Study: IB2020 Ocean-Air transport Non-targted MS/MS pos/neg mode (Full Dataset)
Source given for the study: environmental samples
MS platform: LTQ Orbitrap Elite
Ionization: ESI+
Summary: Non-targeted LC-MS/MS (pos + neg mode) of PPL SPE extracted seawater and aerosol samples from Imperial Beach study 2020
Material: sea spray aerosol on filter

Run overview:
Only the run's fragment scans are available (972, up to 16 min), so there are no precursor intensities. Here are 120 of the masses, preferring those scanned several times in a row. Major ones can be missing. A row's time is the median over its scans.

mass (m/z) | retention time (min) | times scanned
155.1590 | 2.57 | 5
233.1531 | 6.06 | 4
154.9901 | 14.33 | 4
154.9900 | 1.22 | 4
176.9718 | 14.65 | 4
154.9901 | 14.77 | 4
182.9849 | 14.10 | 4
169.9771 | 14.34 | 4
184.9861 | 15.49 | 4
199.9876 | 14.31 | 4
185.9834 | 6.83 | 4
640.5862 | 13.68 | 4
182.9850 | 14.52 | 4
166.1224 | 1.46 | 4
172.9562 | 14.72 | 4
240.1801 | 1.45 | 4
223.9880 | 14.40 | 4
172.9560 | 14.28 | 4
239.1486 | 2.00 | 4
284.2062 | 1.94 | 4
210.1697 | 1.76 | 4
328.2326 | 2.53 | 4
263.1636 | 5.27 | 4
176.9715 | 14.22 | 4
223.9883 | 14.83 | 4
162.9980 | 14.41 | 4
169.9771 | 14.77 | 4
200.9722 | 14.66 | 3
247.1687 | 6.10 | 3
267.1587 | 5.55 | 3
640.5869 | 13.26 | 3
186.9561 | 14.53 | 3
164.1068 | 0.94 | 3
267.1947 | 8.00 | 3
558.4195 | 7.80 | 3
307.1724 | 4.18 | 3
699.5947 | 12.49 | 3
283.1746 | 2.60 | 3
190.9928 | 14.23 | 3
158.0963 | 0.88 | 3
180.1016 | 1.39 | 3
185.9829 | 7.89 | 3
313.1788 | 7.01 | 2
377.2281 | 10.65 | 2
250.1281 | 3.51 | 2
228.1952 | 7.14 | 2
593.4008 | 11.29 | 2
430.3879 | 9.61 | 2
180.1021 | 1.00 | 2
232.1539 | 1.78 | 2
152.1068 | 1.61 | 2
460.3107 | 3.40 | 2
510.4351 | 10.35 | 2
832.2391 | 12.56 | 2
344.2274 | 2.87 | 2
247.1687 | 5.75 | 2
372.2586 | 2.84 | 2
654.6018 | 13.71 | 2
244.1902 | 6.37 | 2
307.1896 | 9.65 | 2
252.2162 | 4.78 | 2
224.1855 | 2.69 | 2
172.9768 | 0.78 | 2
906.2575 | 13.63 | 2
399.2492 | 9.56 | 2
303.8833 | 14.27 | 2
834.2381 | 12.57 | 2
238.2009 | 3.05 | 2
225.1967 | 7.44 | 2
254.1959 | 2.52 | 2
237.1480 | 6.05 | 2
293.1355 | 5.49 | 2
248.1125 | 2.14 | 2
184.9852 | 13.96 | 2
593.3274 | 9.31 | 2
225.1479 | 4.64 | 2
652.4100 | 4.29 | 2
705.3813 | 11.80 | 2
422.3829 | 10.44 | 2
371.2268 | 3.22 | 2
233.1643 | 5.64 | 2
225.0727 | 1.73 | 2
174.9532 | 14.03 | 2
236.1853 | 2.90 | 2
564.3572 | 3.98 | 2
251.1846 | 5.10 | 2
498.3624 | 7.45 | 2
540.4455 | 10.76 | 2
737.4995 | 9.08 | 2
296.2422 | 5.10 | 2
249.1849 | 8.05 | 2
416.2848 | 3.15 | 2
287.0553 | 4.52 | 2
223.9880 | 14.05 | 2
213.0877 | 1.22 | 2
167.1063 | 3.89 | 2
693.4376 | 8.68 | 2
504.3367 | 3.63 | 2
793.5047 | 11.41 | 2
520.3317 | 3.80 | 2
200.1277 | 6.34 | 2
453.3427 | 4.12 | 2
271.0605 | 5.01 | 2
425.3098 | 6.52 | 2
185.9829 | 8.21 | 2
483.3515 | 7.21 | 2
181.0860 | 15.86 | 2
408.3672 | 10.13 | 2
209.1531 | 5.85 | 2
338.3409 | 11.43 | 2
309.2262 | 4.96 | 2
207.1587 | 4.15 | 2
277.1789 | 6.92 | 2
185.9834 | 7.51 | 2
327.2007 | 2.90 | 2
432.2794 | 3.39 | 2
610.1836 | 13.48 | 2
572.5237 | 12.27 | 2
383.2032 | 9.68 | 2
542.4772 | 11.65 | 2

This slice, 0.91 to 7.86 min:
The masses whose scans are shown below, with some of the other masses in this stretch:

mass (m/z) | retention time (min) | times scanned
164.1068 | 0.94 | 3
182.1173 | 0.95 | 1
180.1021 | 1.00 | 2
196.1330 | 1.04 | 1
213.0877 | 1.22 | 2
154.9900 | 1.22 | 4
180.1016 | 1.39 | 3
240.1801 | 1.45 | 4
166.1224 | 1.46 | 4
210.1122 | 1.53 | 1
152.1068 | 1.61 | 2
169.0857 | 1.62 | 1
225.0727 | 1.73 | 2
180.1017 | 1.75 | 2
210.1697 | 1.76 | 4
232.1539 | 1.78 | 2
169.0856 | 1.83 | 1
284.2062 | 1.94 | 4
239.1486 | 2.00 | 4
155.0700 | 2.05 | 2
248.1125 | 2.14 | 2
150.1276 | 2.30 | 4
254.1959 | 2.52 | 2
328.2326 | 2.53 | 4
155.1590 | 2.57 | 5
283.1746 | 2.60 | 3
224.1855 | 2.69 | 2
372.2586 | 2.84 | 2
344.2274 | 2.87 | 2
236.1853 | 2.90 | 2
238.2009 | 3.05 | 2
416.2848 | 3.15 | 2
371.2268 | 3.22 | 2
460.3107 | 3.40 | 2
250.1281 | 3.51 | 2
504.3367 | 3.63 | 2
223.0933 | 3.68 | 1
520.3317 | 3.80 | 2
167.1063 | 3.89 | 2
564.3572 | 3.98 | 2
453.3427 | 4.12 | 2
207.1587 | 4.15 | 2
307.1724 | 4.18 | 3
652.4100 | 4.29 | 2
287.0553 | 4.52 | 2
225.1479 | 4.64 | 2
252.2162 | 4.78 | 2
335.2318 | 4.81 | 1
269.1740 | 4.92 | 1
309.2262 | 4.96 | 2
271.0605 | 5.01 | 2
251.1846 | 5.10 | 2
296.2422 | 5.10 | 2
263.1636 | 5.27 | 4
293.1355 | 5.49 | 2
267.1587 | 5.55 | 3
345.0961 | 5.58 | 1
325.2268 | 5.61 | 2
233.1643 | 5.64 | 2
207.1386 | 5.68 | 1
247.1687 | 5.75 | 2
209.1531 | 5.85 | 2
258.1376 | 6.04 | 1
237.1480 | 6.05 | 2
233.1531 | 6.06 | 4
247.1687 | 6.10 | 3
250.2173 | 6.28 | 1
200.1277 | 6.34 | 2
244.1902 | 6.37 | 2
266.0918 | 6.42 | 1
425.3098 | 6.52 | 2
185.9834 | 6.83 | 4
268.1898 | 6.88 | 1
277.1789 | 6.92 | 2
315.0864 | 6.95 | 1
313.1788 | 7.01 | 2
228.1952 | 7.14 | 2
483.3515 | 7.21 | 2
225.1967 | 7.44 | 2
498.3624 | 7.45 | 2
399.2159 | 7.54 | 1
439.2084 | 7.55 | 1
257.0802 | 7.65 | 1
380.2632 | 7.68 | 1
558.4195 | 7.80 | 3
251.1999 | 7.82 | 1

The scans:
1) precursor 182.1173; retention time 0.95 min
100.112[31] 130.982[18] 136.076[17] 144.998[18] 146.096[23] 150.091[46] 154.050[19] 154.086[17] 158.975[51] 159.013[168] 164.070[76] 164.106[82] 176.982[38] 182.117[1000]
Best ion formula, uncertain: C10H16NO2+.

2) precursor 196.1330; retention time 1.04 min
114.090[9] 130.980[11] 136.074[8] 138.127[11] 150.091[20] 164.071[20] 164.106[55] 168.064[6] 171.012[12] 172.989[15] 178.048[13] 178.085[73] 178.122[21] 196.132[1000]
Best ion formula, uncertain: C11H18NO2+. Another ion of the same compound would help confirm this.

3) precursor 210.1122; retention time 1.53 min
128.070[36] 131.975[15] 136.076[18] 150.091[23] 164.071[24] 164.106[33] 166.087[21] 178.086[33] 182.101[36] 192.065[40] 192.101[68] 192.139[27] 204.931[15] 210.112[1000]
Best ion formula, uncertain: C11H16NO3+. Another ion of the same compound would help confirm this.
Peaks:
210.112 precursor
192.101 C11H14NO2+
178.086 C10H12NO2+
166.087 C9H12NO2+
164.106 C10H14NO+
164.071 C9H10NO2+
150.091 C9H12NO+
136.076 C8H10NO+
128.070 C6H10NO2+

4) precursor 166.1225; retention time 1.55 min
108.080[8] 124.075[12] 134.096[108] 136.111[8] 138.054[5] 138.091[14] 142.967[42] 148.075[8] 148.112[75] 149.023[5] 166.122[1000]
Composition C10H16NO+; not identified further.
Peaks:
166.122 precursor
148.112 C10H14N+
138.091 C8H12NO+
136.111 C9H14N+
134.096 C9H12N+
124.075 C7H10NO+
108.080 C7H10N+

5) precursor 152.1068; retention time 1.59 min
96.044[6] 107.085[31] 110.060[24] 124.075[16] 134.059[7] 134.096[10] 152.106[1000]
Composition C9H14NO+; not identified further.
Peaks:
152.106 precursor
134.096 C9H12N+
124.075 C7H10NO+
110.060 C6H8NO+
107.085 C8H11+
96.044 C5H6NO+

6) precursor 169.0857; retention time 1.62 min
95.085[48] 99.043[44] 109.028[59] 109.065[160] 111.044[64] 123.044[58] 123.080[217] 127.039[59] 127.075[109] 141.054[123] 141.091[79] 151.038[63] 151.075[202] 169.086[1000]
C9H13O3+; most likely C9H12O3 as [M+H]+. No structure assigned.
Peaks:
169.086 precursor
151.075 C9H11O2+
141.091 C8H13O2+
141.054 C7H9O3+
127.075 C7H11O2+
127.039 C6H7O3+
123.080 C8H11O+
123.044 C7H7O2+
111.044 C6H7O2+
109.065 C7H9O+
109.028 C6H5O2+
99.043 C5H7O2+
95.085 C7H11+
Ranked candidates for C9H12O3 [M+H]+:
13% 3-methyl-2-(3-oxobutyl)-2H-furan-5-one, CC(=O)CCC1OC(=O)C=C1C
4% 3,5-dimethyl-5-(2-oxopropyl)furan-2-one, CC(=O)CC1(C)C=C(C)C(=O)O1
3% 8-oxaspiro[4.5]decane-7,9-dione, O=C1CC2(CCCC2)CC(=O)O1
80% other

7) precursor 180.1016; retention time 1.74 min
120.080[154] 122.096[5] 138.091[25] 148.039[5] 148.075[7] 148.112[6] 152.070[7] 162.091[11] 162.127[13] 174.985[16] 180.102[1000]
Composition C10H14NO2+; not identified further.
Peaks:
180.102 precursor
162.091 C10H12NO+
152.070 C8H10NO2+
148.075 C9H10NO+
138.091 C8H12NO+
120.080 C8H10N+

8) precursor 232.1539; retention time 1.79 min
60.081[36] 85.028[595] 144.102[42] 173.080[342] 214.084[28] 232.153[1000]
Lipid: CAR 4:0 (C11H21NO4, [M+H]+). The spectrum gives chain length, not branching or attachment site.
Peaks:
232.153 precursor
173.080 C8H13O4+
144.102 C7H14NO2+
85.028 C4H5O2+
60.081 C3H10N+

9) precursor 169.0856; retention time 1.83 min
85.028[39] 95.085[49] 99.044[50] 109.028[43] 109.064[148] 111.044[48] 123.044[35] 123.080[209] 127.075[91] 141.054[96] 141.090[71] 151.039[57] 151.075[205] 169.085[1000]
C9H13O3+; most likely C9H12O3 as [M+H]+. No structure assigned.
Peaks:
169.085 precursor
151.075 C9H11O2+
141.090 C8H13O2+
141.054 C7H9O3+
127.075 C7H11O2+
123.080 C8H11O+
123.044 C7H7O2+
111.044 C6H7O2+
109.064 C7H9O+
109.028 C6H5O2+
99.044 C5H7O2+
95.085 C7H11+
85.028 C4H5O2+

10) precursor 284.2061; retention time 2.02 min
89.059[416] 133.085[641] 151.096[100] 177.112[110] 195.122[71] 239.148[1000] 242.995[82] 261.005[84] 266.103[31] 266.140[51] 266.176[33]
C12H30NO6+; most likely C12H26O6 as [M+NH4]+. No structure assigned.
Peaks:
239.148 C10H23O6+
195.122 C8H19O5+
151.096 C6H15O4+
133.085 C6H13O3+
89.059 C4H9O2+
Ranked candidates for C12H26O6 [M+NH4]+:
51% 3,6,9,12,15-Pentaoxaheptadecan-1-ol, CCOCCOCCOCCOCCOCCO
49% other

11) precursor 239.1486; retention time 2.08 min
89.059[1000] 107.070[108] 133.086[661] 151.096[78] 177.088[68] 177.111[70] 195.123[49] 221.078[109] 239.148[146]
Composition C10H23O6+; not identified further. Class: Organooxygen compounds. Possibly formed in the source.
Peaks:
239.148 precursor
195.123 C8H19O5+
177.111 C8H17O4+
151.096 C6H15O4+
133.086 C6H13O3+
107.070 C4H11O3+
89.059 C4H9O2+

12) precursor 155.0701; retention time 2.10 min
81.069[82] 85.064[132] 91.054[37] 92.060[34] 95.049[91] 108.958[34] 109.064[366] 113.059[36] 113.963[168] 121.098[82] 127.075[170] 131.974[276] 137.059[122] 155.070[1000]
Composition C8H11O3+; not identified further.
Peaks:
155.070 precursor
137.059 C8H9O2+
127.075 C7H11O2+
113.059 C6H9O2+
109.064 C7H9O+
95.049 C6H7O+
91.054 C7H7+
85.064 C5H9O+
81.069 C6H9+

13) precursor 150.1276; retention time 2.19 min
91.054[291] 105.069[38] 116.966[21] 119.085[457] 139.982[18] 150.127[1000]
Composition C10H16N+; not identified further.
Peaks:
150.127 precursor
119.085 C9H11+
105.069 C8H9+
91.054 C7H7+

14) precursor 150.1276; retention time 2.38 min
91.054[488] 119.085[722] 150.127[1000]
Composition C10H16N+; not identified further.
Peaks:
150.127 precursor
119.085 C9H11+
91.054 C7H7+

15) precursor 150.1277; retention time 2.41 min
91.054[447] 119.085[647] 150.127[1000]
Composition C10H16N+; not identified further. Class: Benzene and substituted derivatives.
Peaks:
150.127 precursor
119.085 C9H11+
91.054 C7H7+

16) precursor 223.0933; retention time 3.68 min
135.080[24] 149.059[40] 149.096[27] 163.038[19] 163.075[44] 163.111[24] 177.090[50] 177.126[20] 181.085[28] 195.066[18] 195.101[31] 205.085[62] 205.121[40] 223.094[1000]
Best ion formula, uncertain: C10H16NaO4+. A better scan would help confirm this.

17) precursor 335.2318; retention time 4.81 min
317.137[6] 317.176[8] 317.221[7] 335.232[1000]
Best ion formula, uncertain: C19H31N2O3+.

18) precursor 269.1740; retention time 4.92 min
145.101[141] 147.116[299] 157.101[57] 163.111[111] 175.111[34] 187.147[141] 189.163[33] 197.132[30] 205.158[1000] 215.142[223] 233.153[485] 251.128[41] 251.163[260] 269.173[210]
Level 3: related to the [M+H]+ ion of Zaluzanin C, 15-hydroxy, C=C1C(=O)OC2C1CCC(=C)C1CC(O)C(CO)C12, with +H4 (+4.0313 Da). Ion C15H25O4+, neutral C15H24O4. Probably four more hydrogens; the site is not known. The scaffold is a hypothesis.
Peaks:
269.173 precursor
251.163 C15H23O3+
233.153 C15H21O2+
215.142 C15H19O+
205.158 C14H21O+
197.132 C15H17+
189.163 C14H21+
187.147 C14H19+
163.111 C11H15O+
157.101 C12H13+
147.116 C11H15+
145.101 C11H13+

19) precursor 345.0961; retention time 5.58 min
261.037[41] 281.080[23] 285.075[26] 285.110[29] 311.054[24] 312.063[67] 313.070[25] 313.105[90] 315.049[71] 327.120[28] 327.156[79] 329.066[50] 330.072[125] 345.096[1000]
C18H17O7+; most likely C18H16O7 as [M+H]+. No structure assigned.
Peaks:
345.096 precursor
330.072 C17H14O7+•
315.049 C16H11O7+
313.070 C17H13O6+
312.063 C17H12O6+•
311.054 C17H11O6+
285.075 C16H13O5+
281.080 C17H13O4+

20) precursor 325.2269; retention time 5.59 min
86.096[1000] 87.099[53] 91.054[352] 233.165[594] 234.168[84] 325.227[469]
[M]+ of C21H29N2O: Denatonium, CC[N+](CC)(CC(=O)Nc1c(C)cccc1C)Cc1ccccc1.
Peaks:
325.227 precursor
233.165 C14H21N2O+
91.054 C7H7+ benzyl/tropylium
86.096 C5H12N+
Ranked candidates for C21H29N2O [M]+:
90% Denatonium, CC[N+](CC)(CC(=O)Nc1c(C)cccc1C)Cc1ccccc1
10% other

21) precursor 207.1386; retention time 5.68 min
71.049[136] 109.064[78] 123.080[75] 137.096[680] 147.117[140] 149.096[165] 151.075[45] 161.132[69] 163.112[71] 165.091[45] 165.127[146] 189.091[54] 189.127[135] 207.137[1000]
Mass differences fit H2O to 189.127, C2H2O to 165.127, CH2O2 to 161.132, C2H4O2 to 147.117. Fragments with one fitting formula: 165.127 C11H17O+, 163.112 C11H15O+, 161.132 C12H17+, 151.075 C9H11O2+, 149.096 C10H13O+, 147.117 C11H15+, 137.096 C9H13O+, 123.080 C8H11O+, 109.064 C7H9O+, 71.049 C4H7O+.

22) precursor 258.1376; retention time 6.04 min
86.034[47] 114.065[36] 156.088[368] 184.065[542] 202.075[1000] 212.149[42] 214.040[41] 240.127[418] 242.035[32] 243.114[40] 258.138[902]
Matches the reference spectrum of Terbutrynesulfoxide. Formula C10H19N5OS, ion [M+H]+, structure c1(S(C)=O)nc(NCC)nc(NC(C)(C)C)n1.
Peaks:
258.138 precursor
240.127 C10H18N5S+
212.149 C9H18N5O+
202.075 C6H12N5OS+
184.065 C6H10N5S+
156.088 C5H10N5O+
114.065 C4H8N3O+

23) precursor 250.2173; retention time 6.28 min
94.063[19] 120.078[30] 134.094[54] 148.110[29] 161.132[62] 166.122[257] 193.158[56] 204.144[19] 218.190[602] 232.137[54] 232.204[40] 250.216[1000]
Fragments with one fitting formula: 166.122 C10H16NO+, 161.132 C12H17+.

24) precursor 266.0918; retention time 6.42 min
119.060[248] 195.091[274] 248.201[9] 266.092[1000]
C15H12N3O2+; most likely C15H11N3O2 as [M+H]+. No structure assigned.
Peaks:
266.092 precursor
195.091 C13H11N2+
119.060 C7H7N2+

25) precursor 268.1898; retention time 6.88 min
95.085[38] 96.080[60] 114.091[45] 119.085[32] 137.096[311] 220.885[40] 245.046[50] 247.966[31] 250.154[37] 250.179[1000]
C15H26NO3+; most likely C15H25NO3 as [M+H]+. No structure assigned.
Peaks:
250.179 C15H24NO2+
137.096 C9H13O+
114.091 C6H12NO+
96.080 C6H10N+
Ranked candidates for C15H25NO3 [M+H]+:
45% 2-[1-[(2-oxoazepan-1-yl)methyl]cyclohexyl]acetic acid, O=C(O)CC1(CN2CCCCCC2=O)CCCCC1
55% other

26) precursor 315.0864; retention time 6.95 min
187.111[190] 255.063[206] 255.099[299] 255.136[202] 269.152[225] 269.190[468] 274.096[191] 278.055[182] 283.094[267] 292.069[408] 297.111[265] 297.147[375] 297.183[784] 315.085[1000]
No annotation.

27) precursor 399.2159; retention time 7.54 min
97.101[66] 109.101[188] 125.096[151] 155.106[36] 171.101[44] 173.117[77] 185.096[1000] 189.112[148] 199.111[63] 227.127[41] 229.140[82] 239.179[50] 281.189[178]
Composition C24H31O5+; not identified further.
Peaks:
281.189 C20H25O+
239.179 C18H23+
227.127 C12H19O4+
199.111 C14H15O+
189.112 C9H17O4+
185.096 C13H13O+
173.117 C9H17O3+
171.101 C9H15O3+
125.096 C8H13O+
109.101 C8H13+
97.101 C7H13+

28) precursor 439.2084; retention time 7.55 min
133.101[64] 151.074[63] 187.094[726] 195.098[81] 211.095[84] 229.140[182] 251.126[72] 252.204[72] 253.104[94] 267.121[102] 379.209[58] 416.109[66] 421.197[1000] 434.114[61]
Best ion formula, uncertain: C24H32NaO6+.
Peaks:
421.197 C24H30NaO5+
253.104 C11H18NaO5+
251.126 C12H20NaO4+
229.140 C10H22NaO4+
195.098 C9H16NaO3+
187.094 C7H16NaO4+
151.074 C9H11O2+
133.101 C10H13+

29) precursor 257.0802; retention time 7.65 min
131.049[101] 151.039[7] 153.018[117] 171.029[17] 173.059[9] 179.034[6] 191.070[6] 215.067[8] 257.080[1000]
Neutral formula C15H12O4 ([M+H]+); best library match Pinocembrin, SMILES O=C1CC(c2ccccc2)Oc2cc(O)cc(O)c21. Regioisomers cannot be ruled out by MS2.
Peaks:
257.080 precursor
191.070 C11H11O3+
179.034 C9H7O4+
173.059 C11H9O2+
153.018 C7H5O4+
151.039 C8H7O3+
131.049 C9H7O+

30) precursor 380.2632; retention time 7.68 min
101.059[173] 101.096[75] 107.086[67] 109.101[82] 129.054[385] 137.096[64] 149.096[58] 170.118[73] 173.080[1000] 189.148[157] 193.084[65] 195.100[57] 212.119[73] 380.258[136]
C18H38NO7+; most likely C18H34O7 as [M+NH4]+. No structure assigned.
Peaks:
193.084 C11H13O3+
189.148 C10H21O3+
173.080 C8H13O4+
149.096 C10H13O+
137.096 C9H13O+
129.054 C6H9O3+
109.101 C8H13+
107.086 C8H11+
101.096 C6H13O+
101.059 C5H9O2+
Ranked candidates for C18H34O7 [M+NH4]+:
10% 6-[2-[2-(2-hexoxyethoxy)ethoxy]ethoxy]-6-oxohexanoic acid, CCCCCCOCCOCCOCCOC(=O)CCCCC(=O)O
3% 6-[1-(1,1-dibutoxyethoxy)ethoxy]-6-oxohexanoic acid, CCCCOC(C)(OCCCC)OC(C)OC(=O)CCCCC(=O)O
87% other

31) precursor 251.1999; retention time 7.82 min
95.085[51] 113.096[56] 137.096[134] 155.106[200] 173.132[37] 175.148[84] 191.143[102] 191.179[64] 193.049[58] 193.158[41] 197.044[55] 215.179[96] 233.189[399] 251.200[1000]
C16H27O2+; most likely C16H26O2 as [M+H]+. No structure assigned.
Peaks:
251.200 precursor
233.189 C16H25O+
215.179 C16H23+
193.158 C13H21O+
191.179 C14H23+
191.143 C13H19O+
175.148 C13H19+
173.132 C13H17+
155.106 C9H15O2+
137.096 C9H13O+
113.096 C7H13O+
95.085 C7H11+

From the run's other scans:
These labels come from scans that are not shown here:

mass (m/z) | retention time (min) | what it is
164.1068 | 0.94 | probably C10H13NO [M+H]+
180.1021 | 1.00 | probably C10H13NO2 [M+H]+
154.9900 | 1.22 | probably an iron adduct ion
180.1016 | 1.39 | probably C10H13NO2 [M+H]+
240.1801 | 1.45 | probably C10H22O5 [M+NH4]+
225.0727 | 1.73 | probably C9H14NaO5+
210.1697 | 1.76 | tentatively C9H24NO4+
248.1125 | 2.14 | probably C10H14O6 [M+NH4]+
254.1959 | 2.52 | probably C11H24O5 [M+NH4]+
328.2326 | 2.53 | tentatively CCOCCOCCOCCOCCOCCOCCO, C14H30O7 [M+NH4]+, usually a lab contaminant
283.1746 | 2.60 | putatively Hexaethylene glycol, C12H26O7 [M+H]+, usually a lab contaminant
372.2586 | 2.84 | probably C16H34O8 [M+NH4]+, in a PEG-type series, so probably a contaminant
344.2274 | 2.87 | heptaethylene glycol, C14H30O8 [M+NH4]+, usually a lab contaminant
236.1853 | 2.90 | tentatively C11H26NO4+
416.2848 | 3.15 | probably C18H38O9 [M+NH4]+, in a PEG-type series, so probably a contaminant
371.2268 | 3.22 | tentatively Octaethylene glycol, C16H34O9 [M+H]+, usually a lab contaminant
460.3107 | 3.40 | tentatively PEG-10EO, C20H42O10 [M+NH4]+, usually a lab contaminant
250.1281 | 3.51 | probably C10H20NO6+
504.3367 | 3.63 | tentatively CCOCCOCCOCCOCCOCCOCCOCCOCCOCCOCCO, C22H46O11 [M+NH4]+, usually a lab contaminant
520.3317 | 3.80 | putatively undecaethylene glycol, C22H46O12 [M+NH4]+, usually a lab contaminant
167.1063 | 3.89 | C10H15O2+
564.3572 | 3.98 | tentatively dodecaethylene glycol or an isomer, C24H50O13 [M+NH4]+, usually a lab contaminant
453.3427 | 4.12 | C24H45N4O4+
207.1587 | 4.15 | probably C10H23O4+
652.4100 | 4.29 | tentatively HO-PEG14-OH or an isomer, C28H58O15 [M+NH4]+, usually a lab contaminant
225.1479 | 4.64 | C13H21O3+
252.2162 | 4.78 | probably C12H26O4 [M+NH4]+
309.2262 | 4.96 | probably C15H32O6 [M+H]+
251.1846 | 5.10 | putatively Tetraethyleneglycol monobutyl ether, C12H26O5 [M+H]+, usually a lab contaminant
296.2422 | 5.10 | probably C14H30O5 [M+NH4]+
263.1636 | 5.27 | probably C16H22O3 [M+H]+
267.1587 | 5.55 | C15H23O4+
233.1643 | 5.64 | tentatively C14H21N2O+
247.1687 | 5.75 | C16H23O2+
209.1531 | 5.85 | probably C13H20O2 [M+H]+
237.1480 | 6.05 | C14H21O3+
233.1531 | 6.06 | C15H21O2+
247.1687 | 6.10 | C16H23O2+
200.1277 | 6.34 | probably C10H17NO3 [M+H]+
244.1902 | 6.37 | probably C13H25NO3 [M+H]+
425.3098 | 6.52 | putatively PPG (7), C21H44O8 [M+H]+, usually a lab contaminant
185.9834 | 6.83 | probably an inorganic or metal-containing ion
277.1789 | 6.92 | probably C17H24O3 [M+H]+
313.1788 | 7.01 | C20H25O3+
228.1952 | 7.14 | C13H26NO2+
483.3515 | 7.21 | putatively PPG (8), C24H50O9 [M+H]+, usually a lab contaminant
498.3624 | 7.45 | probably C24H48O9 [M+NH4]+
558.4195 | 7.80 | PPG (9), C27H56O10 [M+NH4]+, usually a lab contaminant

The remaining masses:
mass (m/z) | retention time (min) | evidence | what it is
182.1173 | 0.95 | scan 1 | tentatively C10H16NO2+
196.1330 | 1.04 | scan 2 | tentatively C11H18NO2+
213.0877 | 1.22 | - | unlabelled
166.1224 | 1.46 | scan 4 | C10H16NO+
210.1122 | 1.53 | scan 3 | tentatively C11H16NO3+
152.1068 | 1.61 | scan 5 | C9H14NO+
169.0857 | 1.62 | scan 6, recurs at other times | probably C9H12O3 [M+H]+ (perhaps background, or a peak's tail)
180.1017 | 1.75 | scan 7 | C10H14NO2+
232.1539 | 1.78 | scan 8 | CAR 4:0, C11H21NO4 [M+H]+
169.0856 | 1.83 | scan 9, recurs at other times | probably C9H12O3 [M+H]+ (perhaps background, or a peak's tail)
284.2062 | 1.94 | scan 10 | probably C12H26O6 [M+NH4]+
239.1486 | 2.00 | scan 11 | C10H23O6+
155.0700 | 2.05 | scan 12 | C8H11O3+
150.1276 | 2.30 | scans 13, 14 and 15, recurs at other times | C10H16N+ (perhaps background, or a peak's tail)
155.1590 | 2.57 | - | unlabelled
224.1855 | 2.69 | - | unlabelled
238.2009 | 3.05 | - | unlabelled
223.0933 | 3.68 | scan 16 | tentatively C10H16NaO4+
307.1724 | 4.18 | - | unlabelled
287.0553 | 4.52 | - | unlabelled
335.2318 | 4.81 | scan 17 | tentatively C19H31N2O3+
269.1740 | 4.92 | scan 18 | probably C15H24O4 [M+H]+
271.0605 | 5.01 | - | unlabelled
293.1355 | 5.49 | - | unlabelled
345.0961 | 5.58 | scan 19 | probably C18H16O7 [M+H]+
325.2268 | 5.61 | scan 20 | Denatonium, C21H29N2O [M]+, usually a lab contaminant
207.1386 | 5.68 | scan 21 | unlabelled
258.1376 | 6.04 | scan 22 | putatively Terbutrynesulfoxide, C10H19N5OS [M+H]+
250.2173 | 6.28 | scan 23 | unlabelled
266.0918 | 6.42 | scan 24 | probably C15H11N3O2 [M+H]+
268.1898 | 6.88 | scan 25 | probably C15H25NO3 [M+H]+
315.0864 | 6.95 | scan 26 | unlabelled
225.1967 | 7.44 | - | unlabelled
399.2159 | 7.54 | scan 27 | C24H31O5+
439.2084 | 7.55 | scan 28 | tentatively C24H32NaO6+
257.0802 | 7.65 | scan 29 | putatively Pinocembrin, C15H12O4 [M+H]+
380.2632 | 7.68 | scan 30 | probably C18H34O7 [M+NH4]+
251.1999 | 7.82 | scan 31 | probably C16H26O2 [M+H]+